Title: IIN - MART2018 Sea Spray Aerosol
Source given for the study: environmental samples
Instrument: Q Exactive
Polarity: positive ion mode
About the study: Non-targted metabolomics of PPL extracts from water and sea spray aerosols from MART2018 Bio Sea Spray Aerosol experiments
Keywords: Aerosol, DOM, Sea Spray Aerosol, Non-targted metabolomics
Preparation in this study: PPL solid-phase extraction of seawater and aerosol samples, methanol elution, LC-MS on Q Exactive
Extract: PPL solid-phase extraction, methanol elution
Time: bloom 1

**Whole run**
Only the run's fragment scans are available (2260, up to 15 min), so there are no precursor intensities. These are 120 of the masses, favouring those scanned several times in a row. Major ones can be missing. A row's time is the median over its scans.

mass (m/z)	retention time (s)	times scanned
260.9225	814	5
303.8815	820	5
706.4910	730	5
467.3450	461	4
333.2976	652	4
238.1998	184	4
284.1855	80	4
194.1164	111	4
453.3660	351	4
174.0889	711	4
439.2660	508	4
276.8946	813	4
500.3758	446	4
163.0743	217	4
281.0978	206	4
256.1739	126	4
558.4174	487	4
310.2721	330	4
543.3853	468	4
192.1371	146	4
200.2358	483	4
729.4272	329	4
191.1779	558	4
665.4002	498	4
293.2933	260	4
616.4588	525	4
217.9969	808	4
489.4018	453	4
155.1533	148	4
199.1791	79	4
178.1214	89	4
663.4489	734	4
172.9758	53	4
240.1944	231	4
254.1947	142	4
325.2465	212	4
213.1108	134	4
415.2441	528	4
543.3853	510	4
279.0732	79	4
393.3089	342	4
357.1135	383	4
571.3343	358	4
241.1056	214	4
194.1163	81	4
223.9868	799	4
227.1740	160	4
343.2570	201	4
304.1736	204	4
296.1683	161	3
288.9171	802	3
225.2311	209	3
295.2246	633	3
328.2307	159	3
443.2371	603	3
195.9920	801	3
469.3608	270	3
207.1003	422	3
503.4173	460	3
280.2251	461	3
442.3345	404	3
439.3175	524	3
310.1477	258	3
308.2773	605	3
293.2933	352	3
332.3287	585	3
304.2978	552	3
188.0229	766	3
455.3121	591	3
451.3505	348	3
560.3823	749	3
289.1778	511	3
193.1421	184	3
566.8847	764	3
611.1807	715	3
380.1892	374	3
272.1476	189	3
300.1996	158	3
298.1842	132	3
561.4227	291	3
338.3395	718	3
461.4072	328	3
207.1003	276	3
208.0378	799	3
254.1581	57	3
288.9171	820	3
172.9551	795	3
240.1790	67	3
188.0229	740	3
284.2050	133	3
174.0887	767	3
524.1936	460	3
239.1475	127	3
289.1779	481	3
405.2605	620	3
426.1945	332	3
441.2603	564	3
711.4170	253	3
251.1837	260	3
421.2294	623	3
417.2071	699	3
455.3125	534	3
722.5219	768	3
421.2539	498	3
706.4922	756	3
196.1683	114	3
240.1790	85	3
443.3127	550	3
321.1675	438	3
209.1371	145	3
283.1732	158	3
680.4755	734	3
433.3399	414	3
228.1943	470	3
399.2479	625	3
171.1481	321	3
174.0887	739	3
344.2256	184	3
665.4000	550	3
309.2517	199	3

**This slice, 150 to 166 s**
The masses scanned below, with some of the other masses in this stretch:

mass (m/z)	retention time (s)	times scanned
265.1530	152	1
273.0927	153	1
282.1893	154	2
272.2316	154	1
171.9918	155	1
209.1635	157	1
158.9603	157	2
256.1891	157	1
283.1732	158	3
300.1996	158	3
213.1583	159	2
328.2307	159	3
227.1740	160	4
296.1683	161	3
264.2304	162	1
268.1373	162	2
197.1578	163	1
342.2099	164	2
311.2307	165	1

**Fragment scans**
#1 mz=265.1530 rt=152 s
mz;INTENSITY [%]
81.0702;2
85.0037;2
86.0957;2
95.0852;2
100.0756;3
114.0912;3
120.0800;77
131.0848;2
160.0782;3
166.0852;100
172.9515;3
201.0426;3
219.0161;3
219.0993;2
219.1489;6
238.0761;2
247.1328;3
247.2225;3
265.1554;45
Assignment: Tentatively 2-(5-aminopentanoylamino)-3-phenylpropanoic acid, NCCCCC(=O)NC(Cc1ccccc1)C(=O)O or a related isomer (C14H20N2O3, [M+H]+). Estimated probability 0.51.
Ranked candidates for C14H20N2O3 [M+H]+: 2-(5-aminopentanoylamino)-3-phenylpropanoic acid, NCCCCC(=O)NC(Cc1ccccc1)C(=O)O (0.24) | 2-(4-aminopentanoylamino)-3-phenylpropanoic acid, CC(N)CCC(=O)NC(Cc1ccccc1)C(=O)O (0.11) | 2-[(4-amino-2-methylbutanoyl)amino]-3-phenylpropanoic acid, CC(CCN)C(=O)NC(Cc1ccccc1)C(=O)O (0.04) | other (0.61)
Assigned peaks: 120.0800: C8H10N+ (loss of C6H11NO3) | 166.0852: C9H12NO2+ (loss of C5H9NO) | 265.1554: C14H21N2O3+ (precursor)

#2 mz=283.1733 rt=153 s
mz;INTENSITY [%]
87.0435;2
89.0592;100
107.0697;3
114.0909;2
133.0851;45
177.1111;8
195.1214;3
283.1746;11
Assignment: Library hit: Hexaethylene glycol; C12H26O7; [M+H]+; C(CO)OCCOCCOCCOCCOCCO.
Assigned peaks: 87.0435: C4H7O2+ | 89.0592: C4H9O2+ (loss of C8H18O5) | 133.0851: C6H13O3+ (loss of C6H14O4) | 177.1111: C8H17O4+ (loss of C4H10O3) | 195.1214: C8H19O5+ (loss of C4H8O2) | 283.1746: C12H27O7+ (precursor)

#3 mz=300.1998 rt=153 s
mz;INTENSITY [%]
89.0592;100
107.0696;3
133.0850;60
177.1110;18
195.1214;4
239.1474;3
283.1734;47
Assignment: Elutes with scan 2, and together they fit one molecule, C12H26O7, as [M+H]+ there and [M+NH4]+ here. C12H26O7, seen as [M+NH4]+; assigned to Hexaethylene glycol, OCCOCCOCCOCCOCCOCCO. Estimated probability 0.95.
Ranked candidates for C12H26O7 [M+NH4]+: Hexaethylene glycol, OCCOCCOCCOCCOCCOCCO (0.95) | other (0.05)
Assigned peaks: 89.0592: C4H9O2+ | 133.0850: C6H13O3+ | 283.1734: C12H27O7+ (loss of NH3)

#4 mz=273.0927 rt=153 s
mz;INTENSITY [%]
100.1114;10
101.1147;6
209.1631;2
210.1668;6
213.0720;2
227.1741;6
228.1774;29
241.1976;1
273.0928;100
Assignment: The ion is C10H18NaO7+. Another ion of the same compound would help confirm this.

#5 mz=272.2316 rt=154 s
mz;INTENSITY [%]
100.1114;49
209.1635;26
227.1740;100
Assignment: Mass differences fit C2H7N to 227.1740. Candidate ion formulas, none certain: C14H30N3O2+ 0.79. If right, neutral C14H29N3O2, [M+H]+. Under C14H30N3O2+: fragment formulas: 227.1740 C12H23N2O2+, 209.1635 C12H21N2O+, 100.1114 C6H14N+.

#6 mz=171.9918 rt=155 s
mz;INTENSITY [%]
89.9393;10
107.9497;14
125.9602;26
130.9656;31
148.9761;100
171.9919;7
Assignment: Reads as inorganic or metal-containing ion. Estimated probability 0.80.

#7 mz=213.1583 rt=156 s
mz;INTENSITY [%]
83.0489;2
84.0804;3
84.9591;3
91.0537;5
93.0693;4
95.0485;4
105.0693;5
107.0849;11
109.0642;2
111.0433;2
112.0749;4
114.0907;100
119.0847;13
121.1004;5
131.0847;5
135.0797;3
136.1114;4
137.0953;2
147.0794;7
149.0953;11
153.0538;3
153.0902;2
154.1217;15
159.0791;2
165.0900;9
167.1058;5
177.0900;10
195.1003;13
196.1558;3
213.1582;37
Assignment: C11H21N2O2+; most likely C11H20N2O2 as [M+H]+. No structure assigned. Estimated probability 0.85.
Assigned peaks: 91.0537: C7H7+ | 105.0693: C8H9+ | 107.0849: C8H11+ (loss of C3H10N2O2) | 112.0749: C6H10NO+ (loss of C5H11NO) | 114.0907: C6H12NO+ (loss of C5H9NO) | 119.0847: C9H11+ | 121.1004: C9H13+ (loss of C2H8N2O2) | 131.0847: C10H11+ | 136.1114: C9H14N+ (loss of C2H7NO2) | 149.0953: C10H13O+ | 154.1217: C9H16NO+ (loss of C2H5NO) | 167.1058: C10H15O2+ (loss of CH6N2) | 213.1582: C11H21N2O2+ (precursor)

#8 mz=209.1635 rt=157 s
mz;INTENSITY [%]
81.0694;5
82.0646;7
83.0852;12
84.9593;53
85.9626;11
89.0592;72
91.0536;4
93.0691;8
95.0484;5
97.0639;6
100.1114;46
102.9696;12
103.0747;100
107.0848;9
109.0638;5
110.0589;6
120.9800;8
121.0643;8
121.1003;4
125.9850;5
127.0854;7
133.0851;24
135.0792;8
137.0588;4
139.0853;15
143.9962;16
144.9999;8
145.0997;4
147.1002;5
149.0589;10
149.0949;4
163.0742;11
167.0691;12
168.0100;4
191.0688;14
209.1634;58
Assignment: The ion is C12H21N2O+. A better scan would help confirm this. Some main peaks are unassigned, so the spectrum may be mixed.

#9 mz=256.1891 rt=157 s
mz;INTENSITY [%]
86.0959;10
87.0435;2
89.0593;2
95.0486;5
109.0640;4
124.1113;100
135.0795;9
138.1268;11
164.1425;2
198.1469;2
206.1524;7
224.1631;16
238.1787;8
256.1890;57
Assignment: The ion is C14H26NO3+. Estimated probability 0.99.
Assigned peaks: 86.0959: C5H12N+ (loss of C9H14O3) | 95.0486: C6H7O+ (loss of C8H19NO2) | 124.1113: C8H14N+ (loss of C6H12O3) | 135.0795: C9H11O+ | 138.1268: C9H16N+ (loss of C5H10O3) | 206.1524: C13H20NO+ | 224.1631: C13H22NO2+ (loss of CH4O) | 238.1787: C14H24NO2+ (loss of H2O) | 256.1890: C14H26NO3+ (precursor)

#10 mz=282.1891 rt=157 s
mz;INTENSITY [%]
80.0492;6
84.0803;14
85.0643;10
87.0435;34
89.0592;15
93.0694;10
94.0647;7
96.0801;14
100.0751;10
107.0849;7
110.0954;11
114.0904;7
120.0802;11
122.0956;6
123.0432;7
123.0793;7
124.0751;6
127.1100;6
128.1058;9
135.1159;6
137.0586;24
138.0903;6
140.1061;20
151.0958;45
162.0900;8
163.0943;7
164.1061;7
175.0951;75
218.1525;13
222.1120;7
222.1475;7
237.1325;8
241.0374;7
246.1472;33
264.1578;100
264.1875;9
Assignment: The ion is C12H28NO6+. Another ion of the same compound would help confirm this.

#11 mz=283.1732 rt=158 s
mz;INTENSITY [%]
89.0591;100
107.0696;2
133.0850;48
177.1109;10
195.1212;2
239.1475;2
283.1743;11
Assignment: Neutral formula C12H26O7 ([M+H]+); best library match Hexaethylene glycol, SMILES OCCOCCOCCOCCOCCOCCO.
Assigned peaks: 89.0591: C4H9O2+ (loss of C8H18O5) | 133.0850: C6H13O3+ (loss of C6H14O4) | 177.1109: C8H17O4+ (loss of C4H10O3) | 195.1212: C8H19O5+ (loss of C4H8O2) | 239.1475: C10H23O6+ (loss of C2H4O) | 283.1743: C12H27O7+ (precursor)

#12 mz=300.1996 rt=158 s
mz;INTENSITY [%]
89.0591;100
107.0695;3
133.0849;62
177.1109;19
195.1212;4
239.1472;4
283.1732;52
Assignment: Elutes with scan 2, and the two masses fit one molecule, C12H26O7, as [M+H]+ there and [M+NH4]+ here. C12H26O7, seen as [M+NH4]+; assigned to Hexaethylene glycol, OCCOCCOCCOCCOCCOCCO. Estimated probability 0.95. Class: Organooxygen compounds.
Ranked candidates for C12H26O7 [M+NH4]+: Hexaethylene glycol, OCCOCCOCCOCCOCCOCCO (0.95) | other (0.05)
Assigned peaks: 89.0591: C4H9O2+ | 133.0849: C6H13O3+ | 283.1732: C12H27O7+ (loss of NH3)

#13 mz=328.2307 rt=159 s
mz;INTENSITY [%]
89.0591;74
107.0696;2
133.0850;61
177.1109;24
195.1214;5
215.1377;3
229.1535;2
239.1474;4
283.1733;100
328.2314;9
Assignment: [M+NH4]+ of C14H30O7; best candidate, uncertain: CCOCCOCCOCCOCCOCCOCCO. Estimated probability 0.63. Class: Organooxygen compounds.
Ranked candidates for C14H30O7 [M+NH4]+: CCOCCOCCOCCOCCOCCOCCO (0.63) | other (0.37)
Assigned peaks: 89.0591: C4H9O2+ | 133.0850: C6H13O3+ | 177.1109: C8H17O4+ | 195.1214: C8H19O5+ (loss of C6H15NO2) | 239.1474: C10H23O6+ (loss of C4H11NO) | 283.1733: C12H27O7+ (loss of C2H7N) | 328.2314: C14H34NO7+ (precursor)

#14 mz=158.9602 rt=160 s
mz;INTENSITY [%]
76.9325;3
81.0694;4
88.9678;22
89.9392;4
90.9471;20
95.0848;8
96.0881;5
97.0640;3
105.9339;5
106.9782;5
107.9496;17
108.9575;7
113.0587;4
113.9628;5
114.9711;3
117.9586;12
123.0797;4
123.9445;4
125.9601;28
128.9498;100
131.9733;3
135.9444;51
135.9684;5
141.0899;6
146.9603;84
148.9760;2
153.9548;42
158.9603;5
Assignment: Reads as inorganic or metal-containing ion. Estimated probability 0.80.

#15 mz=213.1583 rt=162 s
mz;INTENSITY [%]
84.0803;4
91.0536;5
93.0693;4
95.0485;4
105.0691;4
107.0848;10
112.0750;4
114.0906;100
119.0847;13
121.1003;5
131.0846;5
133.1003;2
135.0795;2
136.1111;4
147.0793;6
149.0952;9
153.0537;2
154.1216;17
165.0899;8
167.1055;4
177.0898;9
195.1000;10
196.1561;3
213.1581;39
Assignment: C11H21N2O2+; most likely C11H20N2O2 as [M+H]+. No structure assigned. Estimated probability 0.85.
Assigned peaks: 91.0536: C7H7+ | 105.0691: C8H9+ | 107.0848: C8H11+ (loss of C3H10N2O2) | 112.0750: C6H10NO+ (loss of C5H11NO) | 114.0906: C6H12NO+ (loss of C5H9NO) | 119.0847: C9H11+ | 121.1003: C9H13+ (loss of C2H8N2O2) | 131.0846: C10H11+ | 149.0952: C10H13O+ | 154.1216: C9H16NO+ (loss of C2H5NO) | 213.1581: C11H21N2O2+ (precursor)

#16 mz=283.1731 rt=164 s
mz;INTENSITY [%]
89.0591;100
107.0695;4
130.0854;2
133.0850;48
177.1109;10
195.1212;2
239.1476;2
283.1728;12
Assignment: Hexaethylene glycol, C12H26O7, [M+H]+, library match (level 2). SMILES C(CO)OCCOCCOCCOCCOCCO.
Assigned peaks: 89.0591: C4H9O2+ (loss of C8H18O5) | 133.0850: C6H13O3+ (loss of C6H14O4) | 177.1109: C8H17O4+ (loss of C4H10O3) | 195.1212: C8H19O5+ (loss of C4H8O2) | 239.1476: C10H23O6+ (loss of C2H4O) | 283.1728: C12H27O7+ (precursor)

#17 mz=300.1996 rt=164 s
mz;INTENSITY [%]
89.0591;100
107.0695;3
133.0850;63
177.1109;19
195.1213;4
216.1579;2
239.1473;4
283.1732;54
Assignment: Appears at about the same time as scan 2, and together they fit one molecule, C12H26O7, as [M+H]+ there and [M+NH4]+ here. C12H26O7, seen as [M+NH4]+; assigned to Hexaethylene glycol, OCCOCCOCCOCCOCCOCCO. Estimated probability 0.95. Class: Organooxygen compounds.
Ranked candidates for C12H26O7 [M+NH4]+: Hexaethylene glycol, OCCOCCOCCOCCOCCOCCO (0.95) | other (0.05)
Assigned peaks: 89.0591: C4H9O2+ | 133.0850: C6H13O3+ | 283.1732: C12H27O7+ (loss of NH3)

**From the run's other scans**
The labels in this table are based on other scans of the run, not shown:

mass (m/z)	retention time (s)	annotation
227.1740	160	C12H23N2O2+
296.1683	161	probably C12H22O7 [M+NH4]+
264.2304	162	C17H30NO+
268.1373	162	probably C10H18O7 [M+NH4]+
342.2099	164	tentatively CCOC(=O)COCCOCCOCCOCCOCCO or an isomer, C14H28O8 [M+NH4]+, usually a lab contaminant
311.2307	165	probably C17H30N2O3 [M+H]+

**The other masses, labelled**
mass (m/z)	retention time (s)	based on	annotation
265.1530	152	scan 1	tentatively 2-(5-aminopentanoylamino)-3-phenylpropanoic acid or an isomer, C14H20N2O3 [M+H]+
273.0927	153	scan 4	probably C10H18NaO7+
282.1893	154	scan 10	probably C12H28NO6+
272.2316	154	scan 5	unknown
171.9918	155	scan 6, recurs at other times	probably an inorganic or metal-containing ion (perhaps background, or a peak's tail)
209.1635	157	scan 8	probably C12H21N2O+ (the spectrum may be mixed)
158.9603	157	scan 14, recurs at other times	probably an inorganic or metal-containing ion (perhaps background, or a peak's tail)
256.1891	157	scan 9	C14H26NO3+
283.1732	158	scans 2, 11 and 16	putatively Hexaethylene glycol, C12H26O7 [M+H]+, usually a lab contaminant
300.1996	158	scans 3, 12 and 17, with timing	probably [M+NH4]+ of the molecule that gives 283.1732 (putatively Hexaethylene glycol), usually a lab contaminant
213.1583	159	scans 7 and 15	probably C11H20N2O2 [M+H]+
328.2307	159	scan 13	tentatively CCOCCOCCOCCOCCOCCOCCO, C14H30O7 [M+NH4]+, usually a lab contaminant
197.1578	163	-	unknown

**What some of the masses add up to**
- At 158 s, 2 masses probably come from one molecule, putatively Hexaethylene glycol (C12H26O7), usually a lab contaminant: 283.1732 [M+H]+ and 300.1996 [M+NH4]+.